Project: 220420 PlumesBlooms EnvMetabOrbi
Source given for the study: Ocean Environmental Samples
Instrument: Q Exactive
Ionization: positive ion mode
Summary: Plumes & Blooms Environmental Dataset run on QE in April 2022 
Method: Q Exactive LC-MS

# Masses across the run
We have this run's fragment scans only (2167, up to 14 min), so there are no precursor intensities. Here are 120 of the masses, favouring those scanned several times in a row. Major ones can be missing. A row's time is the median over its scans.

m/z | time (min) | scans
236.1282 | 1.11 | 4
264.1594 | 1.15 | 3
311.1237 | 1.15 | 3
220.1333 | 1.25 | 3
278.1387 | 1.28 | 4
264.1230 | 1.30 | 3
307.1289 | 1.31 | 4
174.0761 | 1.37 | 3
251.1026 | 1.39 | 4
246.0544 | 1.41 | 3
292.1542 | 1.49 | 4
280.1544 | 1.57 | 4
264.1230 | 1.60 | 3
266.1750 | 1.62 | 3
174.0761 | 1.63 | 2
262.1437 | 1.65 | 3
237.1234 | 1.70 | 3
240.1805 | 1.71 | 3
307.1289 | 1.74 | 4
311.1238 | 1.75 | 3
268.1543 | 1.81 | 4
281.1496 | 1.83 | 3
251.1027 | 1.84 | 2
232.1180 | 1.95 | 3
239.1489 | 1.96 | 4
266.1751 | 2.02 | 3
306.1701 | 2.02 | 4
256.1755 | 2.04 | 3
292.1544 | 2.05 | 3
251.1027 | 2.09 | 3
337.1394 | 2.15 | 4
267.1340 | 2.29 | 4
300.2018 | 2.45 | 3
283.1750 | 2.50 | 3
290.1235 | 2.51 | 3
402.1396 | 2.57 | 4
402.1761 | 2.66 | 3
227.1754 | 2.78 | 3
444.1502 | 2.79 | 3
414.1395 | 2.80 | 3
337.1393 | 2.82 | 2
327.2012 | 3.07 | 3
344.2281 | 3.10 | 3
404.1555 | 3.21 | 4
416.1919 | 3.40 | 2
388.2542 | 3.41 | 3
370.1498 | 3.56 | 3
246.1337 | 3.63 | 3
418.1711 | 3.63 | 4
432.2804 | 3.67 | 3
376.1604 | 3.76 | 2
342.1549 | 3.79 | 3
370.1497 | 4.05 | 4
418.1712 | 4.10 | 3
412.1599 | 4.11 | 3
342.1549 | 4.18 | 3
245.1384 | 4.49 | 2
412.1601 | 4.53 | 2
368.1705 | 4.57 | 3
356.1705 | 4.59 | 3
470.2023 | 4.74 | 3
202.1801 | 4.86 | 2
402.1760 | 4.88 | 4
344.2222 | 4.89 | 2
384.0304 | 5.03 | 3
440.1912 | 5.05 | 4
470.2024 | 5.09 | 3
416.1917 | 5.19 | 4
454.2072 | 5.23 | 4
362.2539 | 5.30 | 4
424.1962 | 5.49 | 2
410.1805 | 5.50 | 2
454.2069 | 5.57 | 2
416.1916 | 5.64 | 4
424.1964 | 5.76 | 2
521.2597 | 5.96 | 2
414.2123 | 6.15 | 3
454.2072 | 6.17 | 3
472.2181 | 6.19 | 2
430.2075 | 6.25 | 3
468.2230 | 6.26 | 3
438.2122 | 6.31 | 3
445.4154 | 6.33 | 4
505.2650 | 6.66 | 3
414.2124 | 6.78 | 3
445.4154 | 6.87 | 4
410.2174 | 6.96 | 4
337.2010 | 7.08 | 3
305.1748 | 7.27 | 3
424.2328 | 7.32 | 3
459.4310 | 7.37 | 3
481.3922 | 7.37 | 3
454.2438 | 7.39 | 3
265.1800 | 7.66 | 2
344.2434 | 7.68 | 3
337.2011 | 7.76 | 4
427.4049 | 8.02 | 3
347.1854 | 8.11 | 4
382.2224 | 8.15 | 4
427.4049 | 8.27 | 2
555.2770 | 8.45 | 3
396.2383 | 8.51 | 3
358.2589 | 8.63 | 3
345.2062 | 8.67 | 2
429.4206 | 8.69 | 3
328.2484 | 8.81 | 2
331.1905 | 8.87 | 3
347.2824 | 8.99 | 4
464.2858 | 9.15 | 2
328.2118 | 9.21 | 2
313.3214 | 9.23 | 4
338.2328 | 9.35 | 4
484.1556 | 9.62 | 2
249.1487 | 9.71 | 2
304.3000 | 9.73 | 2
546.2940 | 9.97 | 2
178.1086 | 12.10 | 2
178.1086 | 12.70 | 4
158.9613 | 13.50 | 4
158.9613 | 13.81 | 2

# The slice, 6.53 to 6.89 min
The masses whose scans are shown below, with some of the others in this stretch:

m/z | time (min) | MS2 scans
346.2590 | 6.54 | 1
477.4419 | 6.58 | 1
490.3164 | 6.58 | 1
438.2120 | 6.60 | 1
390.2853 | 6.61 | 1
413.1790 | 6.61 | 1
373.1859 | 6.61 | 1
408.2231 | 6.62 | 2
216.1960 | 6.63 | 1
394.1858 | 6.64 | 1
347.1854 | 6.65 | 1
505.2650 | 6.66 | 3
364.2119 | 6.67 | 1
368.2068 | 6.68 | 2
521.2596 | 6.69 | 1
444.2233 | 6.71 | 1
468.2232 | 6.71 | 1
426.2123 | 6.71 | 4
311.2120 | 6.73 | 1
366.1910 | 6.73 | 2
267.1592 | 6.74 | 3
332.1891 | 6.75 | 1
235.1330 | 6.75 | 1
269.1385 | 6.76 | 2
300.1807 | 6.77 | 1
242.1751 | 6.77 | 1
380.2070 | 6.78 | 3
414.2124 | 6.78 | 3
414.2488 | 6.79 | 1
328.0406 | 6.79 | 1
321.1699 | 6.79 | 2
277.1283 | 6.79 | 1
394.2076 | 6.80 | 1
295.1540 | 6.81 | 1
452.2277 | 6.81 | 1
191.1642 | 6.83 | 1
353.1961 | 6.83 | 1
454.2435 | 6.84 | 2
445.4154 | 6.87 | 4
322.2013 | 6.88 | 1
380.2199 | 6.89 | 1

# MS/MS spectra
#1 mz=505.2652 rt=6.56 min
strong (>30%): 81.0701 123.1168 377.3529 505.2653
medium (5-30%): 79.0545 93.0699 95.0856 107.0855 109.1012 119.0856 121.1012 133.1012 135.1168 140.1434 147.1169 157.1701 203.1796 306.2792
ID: Small ions: 157.1701 C9H21N2+, 147.1169 C11H15+, 140.1434 C9H18N+, 135.1168 C10H15+, 133.1012 C10H13+, 123.1168 C9H15+, 121.1012 C9H13+, 119.0856 C9H11+, 109.1012 C8H13+, 107.0855 C8H11+, 95.0856 C7H11+, 93.0699 C7H9+, 81.0701 C6H9+, 79.0545 C6H7+. No formula scored well. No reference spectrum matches.

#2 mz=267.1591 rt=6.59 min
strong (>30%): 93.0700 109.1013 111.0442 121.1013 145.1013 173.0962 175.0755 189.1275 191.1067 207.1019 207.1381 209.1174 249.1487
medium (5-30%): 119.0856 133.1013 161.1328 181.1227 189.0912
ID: Likely formula C15H22O4 ([M+H]+, ion C15H23O4+). Estimated probability 0.79.
Annotated peaks:
  249.1487 C15H21O3+ loss of H2O
  209.1174 C12H17O3+ loss of C3H6O
  207.1381 C13H19O2+ loss of C2H4O2
  207.1019 C12H15O3+ loss of C3H8O
  191.1067 C12H15O2+ loss of C3H8O2
  189.1275 C13H17O+ loss of C2H6O3
  189.0912 C12H13O2+
  181.1227 C11H17O2+ loss of C4H6O2
  173.0962 C12H13O+
  161.1328 C12H17+ loss of C3H6O4
  145.1013 C11H13+ loss of C4H10O4
  133.1013 C10H13+ loss of C5H10O4
  121.1013 C9H13+ loss of C6H10O4
  119.0856 C9H11+ loss of C6H12O4
  111.0442 C6H7O2+ loss of C9H16O2
  109.1013 C8H13+ loss of C7H10O4
  93.0700 C7H9+ loss of C8H14O4

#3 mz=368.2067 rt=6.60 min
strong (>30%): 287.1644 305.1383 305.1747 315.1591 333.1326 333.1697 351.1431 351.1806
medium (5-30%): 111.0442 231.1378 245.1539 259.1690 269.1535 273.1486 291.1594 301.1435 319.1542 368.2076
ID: Likely formula C19H26O6 ([M+NH4]+, ion C19H30NO6+). Estimated probability 0.97.
Annotated peaks:
  368.2076 C19H30NO6+ precursor
  351.1806 C19H27O6+ loss of NH3
  333.1697 C19H25O5+ loss of H2O + NH3
  319.1542 C18H23O5+
  315.1591 C19H23O4+ loss of 2 H2O + NH3
  305.1747 C18H25O4+ loss of CH5NO2
  305.1383 C17H21O5+
  301.1435 C18H21O4+
  291.1594 C17H23O4+ loss of C2H7NO2
  287.1644 C18H23O3+
  273.1486 C17H21O3+
  269.1535 C18H21O2+
  259.1690 C17H23O2+ loss of C2H7NO4
  245.1539 C16H21O2+ loss of C3H9NO4
  231.1378 C15H19O2+ loss of C4H11NO4
  111.0442 C6H7O2+

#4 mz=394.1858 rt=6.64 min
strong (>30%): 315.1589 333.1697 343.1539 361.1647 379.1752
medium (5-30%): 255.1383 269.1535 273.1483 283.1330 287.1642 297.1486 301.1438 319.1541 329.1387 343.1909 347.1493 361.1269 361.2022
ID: Ion formula probably C20H28NO7+. Estimated probability 0.75.
Annotated peaks:
  347.1493 C19H23O6+ loss of CH5NO
  333.1697 C19H25O5+ loss of CH3NO2
  329.1387 C19H21O5+
  319.1541 C18H23O5+ loss of C2H5NO2
  315.1589 C19H23O4+ loss of CH5NO3
  301.1438 C18H21O4+ loss of C2H7NO3
  297.1486 C19H21O3+
  287.1642 C18H23O3+ loss of C2H5NO4
  283.1330 C18H19O3+
  273.1483 C17H21O3+ loss of C3H7NO4
  269.1535 C18H21O2+ loss of C2H7NO5
  255.1383 C17H19O2+ loss of C3H9NO5

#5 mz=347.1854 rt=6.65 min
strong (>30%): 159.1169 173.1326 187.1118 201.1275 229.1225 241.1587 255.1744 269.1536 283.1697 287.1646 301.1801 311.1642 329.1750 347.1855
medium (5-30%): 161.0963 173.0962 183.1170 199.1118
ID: Ion formula C20H27O5+; adduct and structure open. Estimated probability 1.00.
Annotated peaks:
  347.1855 C20H27O5+ precursor
  329.1750 C20H25O4+ loss of H2O
  311.1642 C20H23O3+ loss of 2 H2O
  301.1801 C19H25O3+ loss of CH2O2
  287.1646 C18H23O3+ loss of C2H4O2
  283.1697 C19H23O2+ loss of CH2O2 + H2O
  269.1536 C18H21O2+ loss of C2H6O3
  255.1744 C18H23O+ loss of C2H4O4
  241.1587 C17H21O+ loss of C3H6O4
  229.1225 C15H17O2+ loss of C5H10O3
  201.1275 C14H17O+ loss of C6H10O4
  199.1118 C14H15O+ loss of C6H12O4
  187.1118 C13H15O+ loss of C7H12O4
  183.1170 C14H15+ loss of C6H12O5
  173.1326 C13H17+ loss of C7H10O5
  173.0962 C12H13O+ loss of C8H14O4
  161.0963 C11H13O+ loss of C9H14O4
  159.1169 C12H15+ loss of C8H12O5

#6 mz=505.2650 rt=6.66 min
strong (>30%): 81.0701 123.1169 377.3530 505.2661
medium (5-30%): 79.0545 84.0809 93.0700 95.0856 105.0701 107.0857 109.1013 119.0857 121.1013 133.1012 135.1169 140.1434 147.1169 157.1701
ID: Small ions: 157.1701 C9H21N2+, 147.1169 C11H15+, 140.1434 C9H18N+, 135.1169 C10H15+, 133.1012 C10H13+, 123.1169 C9H15+, 121.1013 C9H13+, 119.0857 C9H11+, 109.1013 C8H13+, 107.0857 C8H11+, 105.0701 C8H9+, 95.0856 C7H11+, 93.0700 C7H9+, 84.0809 C5H10N+, 81.0701 C6H9+, 79.0545 C6H7+. No formula scored well. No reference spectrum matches.

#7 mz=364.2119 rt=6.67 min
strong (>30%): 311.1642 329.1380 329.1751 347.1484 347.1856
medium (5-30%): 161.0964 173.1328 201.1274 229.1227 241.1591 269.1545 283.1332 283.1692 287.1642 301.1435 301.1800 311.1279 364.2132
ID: Likely formula C20H26O5 ([M+NH4]+, ion C20H30NO5+). Estimated probability 0.99.
Annotated peaks:
  364.2132 C20H30NO5+ precursor
  347.1856 C20H27O5+ loss of NH3
  329.1751 C20H25O4+ loss of H2O + NH3
  311.1642 C20H23O3+ loss of 2 H2O + NH3
  301.1800 C19H25O3+ loss of CH5NO2
  301.1435 C18H21O4+
  287.1642 C18H23O3+ loss of C2H7NO2
  283.1692 C19H23O2+
  283.1332 C18H19O3+
  269.1545 C18H21O2+
  241.1591 C17H21O+ loss of C3H9NO4
  229.1227 C15H17O2+ loss of C5H13NO3
  201.1274 C14H17O+ loss of C6H13NO4
  173.1328 C13H17+ loss of C7H13NO5
  161.0964 C11H13O+

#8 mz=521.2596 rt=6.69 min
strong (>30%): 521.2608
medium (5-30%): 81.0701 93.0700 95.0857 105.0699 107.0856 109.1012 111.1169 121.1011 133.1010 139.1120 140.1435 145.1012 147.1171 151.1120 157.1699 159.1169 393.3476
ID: Small ions: 159.1169 C12H15+, 157.1699 C9H21N2+, 151.1120 C10H15O+, 147.1171 C11H15+, 145.1012 C11H13+, 140.1435 C9H18N+, 139.1120 C9H15O+, 133.1010 C10H13+, 121.1011 C9H13+, 111.1169 C8H15+, 109.1012 C8H13+, 107.0856 C8H11+, 105.0699 C8H9+, 95.0857 C7H11+, 93.0700 C7H9+, 81.0701 C6H9+. Candidate ion formulas, none certain: C25H37N4O8+ 0.32. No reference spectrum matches.

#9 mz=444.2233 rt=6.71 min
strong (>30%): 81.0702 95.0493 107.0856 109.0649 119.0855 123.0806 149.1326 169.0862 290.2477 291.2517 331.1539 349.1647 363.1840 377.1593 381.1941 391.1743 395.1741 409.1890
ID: Ion formula C21H34NO9+; adduct and structure open. This scan alone may not settle the call. Estimated probability 0.95.
Annotated peaks:
  391.1743 C21H27O7+ loss of 2 H2O + NH3
  377.1593 C20H25O7+
  349.1647 C19H25O6+
  331.1539 C19H23O5+
  169.0862 C9H13O3+
  149.1326 C11H17+
  123.0806 C8H11O+
  119.0855 C9H11+
  109.0649 C7H9O+
  107.0856 C8H11+
  95.0493 C6H7O+
  81.0702 C6H9+

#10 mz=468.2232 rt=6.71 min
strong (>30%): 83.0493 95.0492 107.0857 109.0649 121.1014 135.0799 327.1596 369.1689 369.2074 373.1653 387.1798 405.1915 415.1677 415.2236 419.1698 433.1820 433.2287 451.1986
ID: Likely formula C23H30O9 ([M+NH4]+, ion C23H34NO9+). Estimated probability 0.97.
Annotated peaks:
  419.1698 C22H27O8+
  405.1915 C22H29O7+ loss of CH5NO2
  387.1798 C22H27O6+
  373.1653 C21H25O6+
  369.1689 C22H25O5+
  327.1596 C20H23O4+
  135.0799 C9H11O+
  121.1014 C9H13+
  109.0649 C7H9O+
  107.0857 C8H11+
  95.0492 C6H7O+
  83.0493 C5H7O+

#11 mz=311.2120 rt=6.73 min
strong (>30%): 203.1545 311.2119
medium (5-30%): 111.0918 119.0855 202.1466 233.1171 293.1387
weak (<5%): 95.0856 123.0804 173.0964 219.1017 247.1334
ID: Ion formula C20H27N2O+; adduct and structure open. Estimated probability 0.94.
Annotated peaks:
  311.2119 C20H27N2O+ precursor
  203.1545 C13H19N2+ loss of C7H8O
  202.1466 C13H18N2+•
  173.0964 C12H13O+ loss of C8H14N2
  123.0804 C8H11O+ loss of C12H16N2
  119.0855 C9H11+ loss of C11H16N2O
  111.0918 C6H11N2+
  95.0856 C7H11+

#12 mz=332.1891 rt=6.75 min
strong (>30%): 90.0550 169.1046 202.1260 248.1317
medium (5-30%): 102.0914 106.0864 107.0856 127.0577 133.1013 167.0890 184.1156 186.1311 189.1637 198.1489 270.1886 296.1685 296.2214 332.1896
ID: Likely formula C16H29NO4S ([M+H]+, ion C16H30NO4S+). Estimated probability 0.88.
Annotated peaks:
  332.1896 C16H30NO4S+ precursor
  296.1685 C16H26NO2S+ loss of 2 H2O
  270.1886 C15H28NOS+ loss of CH2O3
  248.1317 C11H22NO3S+ loss of C5H8O
  202.1260 C10H20NOS+ loss of C6H10O3
  198.1489 C11H20NO2+ loss of C5H10O2S
  189.1637 C14H21+
  186.1311 C10H20NS+ loss of C6H10O4
  184.1156 C10H18NS+ loss of C6H12O4
  169.1046 C10H17S+ loss of C6H13NO4
  167.0890 C10H15S+ loss of C6H15NO4
  133.1013 C10H13+
  127.0577 C7H11S+
  107.0856 C8H11+
  106.0864 C4H12NO2+
  102.0914 C5H12NO+
  90.0550 C3H8NO2+

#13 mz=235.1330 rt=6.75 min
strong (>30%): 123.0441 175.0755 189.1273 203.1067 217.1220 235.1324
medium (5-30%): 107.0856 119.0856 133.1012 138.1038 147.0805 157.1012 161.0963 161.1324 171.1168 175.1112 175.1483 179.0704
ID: Ion formula C14H19O3+; adduct and structure open. Estimated probability 1.00.
Annotated peaks:
  235.1324 C14H19O3+ precursor
  217.1220 C14H17O2+ loss of H2O
  203.1067 C13H15O2+ loss of CH4O
  189.1273 C13H17O+ loss of CH2O2
  179.0704 C10H11O3+ loss of C4H8
  175.1112 C12H15O+ loss of C2H4O2
  175.0755 C11H11O2+ loss of C3H8O
  171.1168 C13H15+ loss of CH2O2 + H2O
  161.1324 C12H17+ loss of C2H2O3
  161.0963 C11H13O+ loss of C3H6O2
  157.1012 C12H13+ loss of C2H6O3
  147.0805 C10H11O+ loss of C4H8O2
  133.1012 C10H13+ loss of C4H6O3
  123.0441 C7H7O2+ loss of C7H12O
  119.0856 C9H11+ loss of C5H8O3
  107.0856 C8H11+ loss of C6H8O3

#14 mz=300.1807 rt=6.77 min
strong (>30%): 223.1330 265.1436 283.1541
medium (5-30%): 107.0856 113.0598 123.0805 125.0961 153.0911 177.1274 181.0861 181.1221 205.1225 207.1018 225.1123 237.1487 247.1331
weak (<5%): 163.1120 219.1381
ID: Likely formula C15H22O5 ([M+NH4]+, ion C15H26NO5+). Estimated probability 0.99.
Annotated peaks:
  283.1541 C15H23O5+ loss of NH3
  265.1436 C15H21O4+ loss of H2O + NH3
  247.1331 C15H19O3+ loss of 2 H2O + NH3
  237.1487 C14H21O3+ loss of CH5NO2
  225.1123 C12H17O4+ loss of C3H9NO
  223.1330 C13H19O3+ loss of C2H7NO2
  219.1381 C14H19O2+
  207.1018 C12H15O3+
  205.1225 C13H17O2+
  181.1221 C11H17O2+ loss of C4H9NO3
  181.0861 C10H13O3+ loss of C5H13NO2
  177.1274 C12H17O+ loss of C3H9NO4
  163.1120 C11H15O+ loss of C4H11NO4
  153.0911 C9H13O2+ loss of C6H13NO3
  125.0961 C8H13O+ loss of C7H13NO4
  123.0805 C8H11O+ loss of C7H15NO4
  113.0598 C6H9O2+ loss of C9H17NO3
  107.0856 C8H11+ loss of C7H15NO5

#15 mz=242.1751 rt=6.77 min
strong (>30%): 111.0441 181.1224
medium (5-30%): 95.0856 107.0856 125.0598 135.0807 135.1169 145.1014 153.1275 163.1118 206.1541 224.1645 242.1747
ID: Ion formula C13H24NO3+; adduct and structure open. Estimated probability 1.00.
Annotated peaks:
  242.1747 C13H24NO3+ precursor
  224.1645 C13H22NO2+ loss of H2O
  206.1541 C13H20NO+ loss of 2 H2O
  181.1224 C11H17O2+ loss of C2H7NO
  163.1118 C11H15O+
  153.1275 C10H17O+ loss of C3H7NO2
  145.1014 C11H13+
  135.1169 C10H15+ loss of C3H9NO3
  125.0598 C7H9O2+ loss of C6H15NO
  111.0441 C6H7O2+ loss of C7H17NO
  107.0856 C8H11+ loss of C5H13NO3
  95.0856 C7H11+ loss of C6H13NO3

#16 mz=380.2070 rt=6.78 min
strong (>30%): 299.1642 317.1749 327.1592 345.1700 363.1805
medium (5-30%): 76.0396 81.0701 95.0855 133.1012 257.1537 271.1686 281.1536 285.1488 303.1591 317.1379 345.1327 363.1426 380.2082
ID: Ion formula C20H30NO6+; adduct and structure open. Estimated probability 1.00.
Annotated peaks:
  380.2082 C20H30NO6+ precursor
  363.1805 C20H27O6+ loss of NH3
  345.1700 C20H25O5+ loss of H2O + NH3
  327.1592 C20H23O4+ loss of 2 H2O + NH3
  317.1749 C19H25O4+ loss of CH5NO2
  317.1379 C18H21O5+
  303.1591 C18H23O4+ loss of C2H7NO2
  299.1642 C19H23O3+
  285.1488 C18H21O3+
  281.1536 C19H21O2+
  271.1686 C18H23O2+ loss of C2H7NO4
  257.1537 C17H21O2+ loss of C3H9NO4
  133.1012 C10H13+
  95.0855 C7H11+
  81.0701 C6H9+

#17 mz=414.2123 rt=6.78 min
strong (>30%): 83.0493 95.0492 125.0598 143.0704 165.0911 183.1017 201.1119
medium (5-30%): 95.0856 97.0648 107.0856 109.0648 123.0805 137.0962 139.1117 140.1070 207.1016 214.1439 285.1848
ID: Ion formula C20H32NO8+; adduct and structure open. Estimated probability 1.00.
Annotated peaks:
  285.1848 C19H25O2+
  214.1439 C11H20NO3+
  207.1016 C12H15O3+
  201.1119 C10H17O4+
  183.1017 C10H15O3+
  165.0911 C10H13O2+
  143.0704 C7H11O3+
  139.1117 C9H15O+
  137.0962 C9H13O+
  125.0598 C7H9O2+
  123.0805 C8H11O+
  109.0648 C7H9O+
  107.0856 C8H11+
  97.0648 C6H9O+
  95.0856 C7H11+
  95.0492 C6H7O+
  83.0493 C5H7O+

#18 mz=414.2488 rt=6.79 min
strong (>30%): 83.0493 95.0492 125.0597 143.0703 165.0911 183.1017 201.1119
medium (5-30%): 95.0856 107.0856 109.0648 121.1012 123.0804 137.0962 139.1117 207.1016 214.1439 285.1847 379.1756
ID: Likely formula C21H35NO7 ([M+H]+, ion C21H36NO7+). Estimated probability 0.90.
Annotated peaks:
  285.1847 C19H25O2+
  214.1439 C11H20NO3+
  207.1016 C12H15O3+
  201.1119 C10H17O4+
  183.1017 C10H15O3+
  165.0911 C10H13O2+
  143.0703 C7H11O3+
  139.1117 C9H15O+
  137.0962 C9H13O+
  125.0597 C7H9O2+
  123.0804 C8H11O+
  121.1012 C9H13+
  109.0648 C7H9O+
  107.0856 C8H11+
  95.0856 C7H11+
  95.0492 C6H7O+
  83.0493 C5H7O+

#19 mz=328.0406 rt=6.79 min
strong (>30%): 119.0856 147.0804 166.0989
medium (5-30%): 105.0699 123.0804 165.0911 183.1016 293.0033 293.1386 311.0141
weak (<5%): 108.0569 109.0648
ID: Small ions: 123.0804 C8H11O+, 119.0856 C9H11+, 105.0699 C8H9+. Candidate ion formulas, none certain: C14H15ClNO4S+ 0.36. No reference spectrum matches.

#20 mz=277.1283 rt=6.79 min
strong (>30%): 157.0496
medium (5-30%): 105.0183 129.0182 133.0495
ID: [M+H]+, C12H20O7, CCOC(=O)CC(O)(CC(=O)OCC)C(=O)OCC, Triethyl citrate [level 2].
Annotated peaks:
  157.0496 C7H9O4+ loss of C5H12O3
  133.0495 C5H9O4+ loss of C7H12O3
  129.0182 C5H5O4+ loss of C7H16O3
  105.0183 C3H5O4+ loss of C9H16O3

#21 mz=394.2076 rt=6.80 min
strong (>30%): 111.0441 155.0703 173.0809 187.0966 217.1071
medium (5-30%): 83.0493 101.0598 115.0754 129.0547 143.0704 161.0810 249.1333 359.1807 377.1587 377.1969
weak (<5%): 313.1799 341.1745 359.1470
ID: Likely formula C17H28O9 ([M+NH4]+, ion C17H32NO9+). Estimated probability 0.95. Likely class: Carboxylic acids and derivatives.
Possible structures for C17H28O9 [M+NH4]+ (probability):
  COC(=O)CCCCC(=O)OCCOCCOC(=O)CCCCC(=O)O (in silico): 0.14
  something else: 0.86
Annotated peaks:
  249.1333 C11H21O6+ loss of C6H11NO3
  217.1071 C10H17O5+ loss of C7H15NO4
  187.0966 C9H15O4+
  173.0809 C8H13O4+
  161.0810 C7H13O4+
  155.0703 C8H11O3+
  143.0704 C7H11O3+
  129.0547 C6H9O3+
  115.0754 C6H11O2+
  111.0441 C6H7O2+
  101.0598 C5H9O2+
  83.0493 C5H7O+

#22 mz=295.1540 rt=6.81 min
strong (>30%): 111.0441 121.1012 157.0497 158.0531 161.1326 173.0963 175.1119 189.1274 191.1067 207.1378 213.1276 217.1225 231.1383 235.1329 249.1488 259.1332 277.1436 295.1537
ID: Likely formula C16H22O5 ([M+H]+, ion C16H23O5+). Estimated probability 0.93.
Annotated peaks:
  295.1537 C16H23O5+ precursor
  277.1436 C16H21O4+ loss of H2O
  259.1332 C16H19O3+ loss of 2 H2O
  249.1488 C15H21O3+ loss of CH2O2
  235.1329 C14H19O3+ loss of C2H4O2
  231.1383 C15H19O2+ loss of CH2O2 + H2O
  217.1225 C14H17O2+ loss of C2H6O3
  213.1276 C15H17O+
  207.1378 C13H19O2+ loss of C3H4O3
  191.1067 C12H15O2+ loss of C4H8O3
  189.1274 C13H17O+ loss of C3H6O4
  175.1119 C12H15O+ loss of C4H8O4
  173.0963 C12H13O+ loss of C4H10O4
  161.1326 C12H17+ loss of C4H6O5
  157.0497 C7H9O4+ loss of C9H14O
  121.1012 C9H13+ loss of C7H10O5
  111.0441 C6H7O2+ loss of C10H16O3

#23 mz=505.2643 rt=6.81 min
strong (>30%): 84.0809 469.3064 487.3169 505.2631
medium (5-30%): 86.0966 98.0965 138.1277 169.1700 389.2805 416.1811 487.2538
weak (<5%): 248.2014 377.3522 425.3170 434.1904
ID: Small ions: 169.1700 C10H21N2+, 138.1277 C9H16N+, 98.0965 C6H12N+, 86.0966 C5H12N+, 84.0809 C5H10N+. Commonly read as 84.0809 (lysine or pipecolate immonium), though other structures fit. No formula scored well. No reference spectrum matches.

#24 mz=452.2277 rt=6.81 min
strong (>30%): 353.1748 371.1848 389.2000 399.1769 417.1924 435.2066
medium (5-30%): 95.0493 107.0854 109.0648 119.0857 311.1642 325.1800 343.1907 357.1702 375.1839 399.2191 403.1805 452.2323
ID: Likely formula C23H30O8 ([M+NH4]+, ion C23H34NO8+). Estimated probability 0.95.
Annotated peaks:
  452.2323 C23H34NO8+ precursor
  371.1848 C22H27O5+
  357.1702 C21H25O5+
  353.1748 C22H25O4+
  343.1907 C21H27O4+ loss of C2H7NO4
  325.1800 C21H25O3+
  311.1642 C20H23O3+
  119.0857 C9H11+
  109.0648 C7H9O+
  107.0854 C8H11+
  95.0493 C6H7O+

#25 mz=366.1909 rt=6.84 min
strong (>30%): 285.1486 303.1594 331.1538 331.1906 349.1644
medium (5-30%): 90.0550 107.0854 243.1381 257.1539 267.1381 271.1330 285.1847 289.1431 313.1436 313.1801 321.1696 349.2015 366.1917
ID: Ion formula C19H28NO6+; adduct and structure open. Estimated probability 1.00.
Annotated peaks:
  366.1917 C19H28NO6+ precursor
  349.1644 C19H25O6+ loss of NH3
  331.1538 C19H23O5+ loss of H2O + NH3
  321.1696 C18H25O5+ loss of CH3NO
  313.1436 C19H21O4+ loss of 2 H2O + NH3
  303.1594 C18H23O4+ loss of CH5NO2
  289.1431 C17H21O4+ loss of C2H7NO2
  285.1486 C18H21O3+
  271.1330 C17H19O3+
  267.1381 C18H19O2+
  257.1539 C17H21O2+ loss of C2H7NO4
  243.1381 C16H19O2+ loss of C3H9NO4
  107.0854 C8H11+

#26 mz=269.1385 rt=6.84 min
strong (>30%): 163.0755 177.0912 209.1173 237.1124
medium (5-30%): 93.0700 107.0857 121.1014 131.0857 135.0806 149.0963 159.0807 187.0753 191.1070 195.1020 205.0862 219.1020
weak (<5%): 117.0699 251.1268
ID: Likely formula C14H20O5 ([M+H]+, ion C14H21O5+). Estimated probability 0.96.
Annotated peaks:
  237.1124 C13H17O4+ loss of CH4O
  219.1020 C13H15O3+
  209.1173 C12H17O3+ loss of C2H4O2
  205.0862 C12H13O3+
  195.1020 C11H15O3+ loss of C3H6O2
  191.1070 C12H15O2+ loss of C2H6O3
  187.0753 C12H11O2+
  177.0912 C11H13O2+ loss of C3H8O3
  163.0755 C10H11O2+ loss of C4H10O3
  159.0807 C11H11O+
  149.0963 C10H13O+ loss of C4H8O4
  135.0806 C9H11O+ loss of C5H10O4
  131.0857 C10H11+ loss of C4H10O5
  121.1014 C9H13+ loss of C5H8O5
  117.0699 C9H9+ loss of C5H12O5
  107.0857 C8H11+ loss of C6H10O5
  93.0700 C7H9+ loss of C7H12O5

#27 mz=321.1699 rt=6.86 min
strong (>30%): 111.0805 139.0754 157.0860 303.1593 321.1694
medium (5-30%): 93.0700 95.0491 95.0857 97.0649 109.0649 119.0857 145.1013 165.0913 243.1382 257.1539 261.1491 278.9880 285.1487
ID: Ion formula C18H25O5+; adduct and structure open. Estimated probability 1.00.
Annotated peaks:
  321.1694 C18H25O5+ precursor
  303.1593 C18H23O4+ loss of H2O
  285.1487 C18H21O3+ loss of 2 H2O
  261.1491 C16H21O3+ loss of C2H4O2
  257.1539 C17H21O2+ loss of CH2O2 + H2O
  243.1382 C16H19O2+ loss of C2H6O3
  165.0913 C10H13O2+ loss of C8H12O3
  157.0860 C8H13O3+ loss of C10H12O2
  145.1013 C11H13+ loss of C7H12O5
  139.0754 C8H11O2+ loss of C10H14O3
  119.0857 C9H11+
  111.0805 C7H11O+
  109.0649 C7H9O+
  97.0649 C6H9O+
  95.0857 C7H11+
  95.0491 C6H7O+
  93.0700 C7H9+

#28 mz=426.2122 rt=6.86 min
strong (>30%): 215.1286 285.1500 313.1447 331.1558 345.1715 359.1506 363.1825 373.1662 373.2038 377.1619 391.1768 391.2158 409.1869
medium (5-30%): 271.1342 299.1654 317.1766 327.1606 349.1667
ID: Likely formula C21H28O8 ([M+NH4]+, ion C21H32NO8+).

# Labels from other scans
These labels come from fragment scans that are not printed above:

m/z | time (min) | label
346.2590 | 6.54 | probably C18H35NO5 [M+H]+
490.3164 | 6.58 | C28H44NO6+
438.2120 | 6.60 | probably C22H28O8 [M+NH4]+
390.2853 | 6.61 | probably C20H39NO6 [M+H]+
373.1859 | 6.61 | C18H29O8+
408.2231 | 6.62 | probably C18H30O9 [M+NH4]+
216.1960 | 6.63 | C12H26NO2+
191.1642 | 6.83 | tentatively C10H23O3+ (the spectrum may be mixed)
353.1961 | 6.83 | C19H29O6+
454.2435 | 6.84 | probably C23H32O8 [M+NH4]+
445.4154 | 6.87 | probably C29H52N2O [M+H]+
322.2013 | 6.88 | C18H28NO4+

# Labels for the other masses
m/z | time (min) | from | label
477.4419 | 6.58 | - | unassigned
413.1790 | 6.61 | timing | probably [M+Na]+ of the molecule that gives 408.2231 (C18H30O9)
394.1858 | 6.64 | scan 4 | tentatively C20H28NO7+
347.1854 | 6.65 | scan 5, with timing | probably [M+H]+ of the molecule that gives 364.2119 (C20H26O5)
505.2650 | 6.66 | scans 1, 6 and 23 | unassigned
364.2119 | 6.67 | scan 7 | probably C20H26O5 [M+NH4]+
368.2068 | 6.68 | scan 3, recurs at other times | probably C19H26O6 [M+NH4]+ (perhaps background, or a peak's tail)
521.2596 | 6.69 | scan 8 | unassigned
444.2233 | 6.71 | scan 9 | probably C21H34NO9+
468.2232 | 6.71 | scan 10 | probably C23H30O9 [M+NH4]+
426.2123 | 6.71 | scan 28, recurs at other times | probably C21H28O8 [M+NH4]+ (perhaps background, or a peak's tail)
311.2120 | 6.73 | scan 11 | C20H27N2O+
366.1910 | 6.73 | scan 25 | C19H28NO6+
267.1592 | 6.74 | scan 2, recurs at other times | probably C15H22O4 [M+H]+ (perhaps background, or a peak's tail)
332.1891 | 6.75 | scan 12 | probably C16H29NO4S [M+H]+
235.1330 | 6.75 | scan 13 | C14H19O3+
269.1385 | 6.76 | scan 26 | probably C14H20O5 [M+H]+
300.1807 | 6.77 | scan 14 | probably C15H22O5 [M+NH4]+
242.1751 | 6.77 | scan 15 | C13H24NO3+
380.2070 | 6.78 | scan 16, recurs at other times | C20H30NO6+ (perhaps background, or a peak's tail)
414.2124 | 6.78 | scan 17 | C20H32NO8+
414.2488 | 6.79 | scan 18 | probably C21H35NO7 [M+H]+
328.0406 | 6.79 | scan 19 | unassigned
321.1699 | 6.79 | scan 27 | C18H25O5+
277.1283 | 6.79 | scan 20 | putatively Triethyl citrate, C12H20O7 [M+H]+, usually a lab contaminant
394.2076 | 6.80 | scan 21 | probably C17H28O9 [M+NH4]+
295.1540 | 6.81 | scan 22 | probably C16H22O5 [M+H]+
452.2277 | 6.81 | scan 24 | probably C23H30O8 [M+NH4]+
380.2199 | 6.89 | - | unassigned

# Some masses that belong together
- At 6.62 min, 2 masses probably come from one molecule, C18H30O9: 408.2231 [M+NH4]+ and 413.1790 [M+Na]+.
- At 6.67 min, 2 masses probably come from one molecule, C20H26O5: 364.2119 [M+NH4]+ and 347.1854 [M+H]+.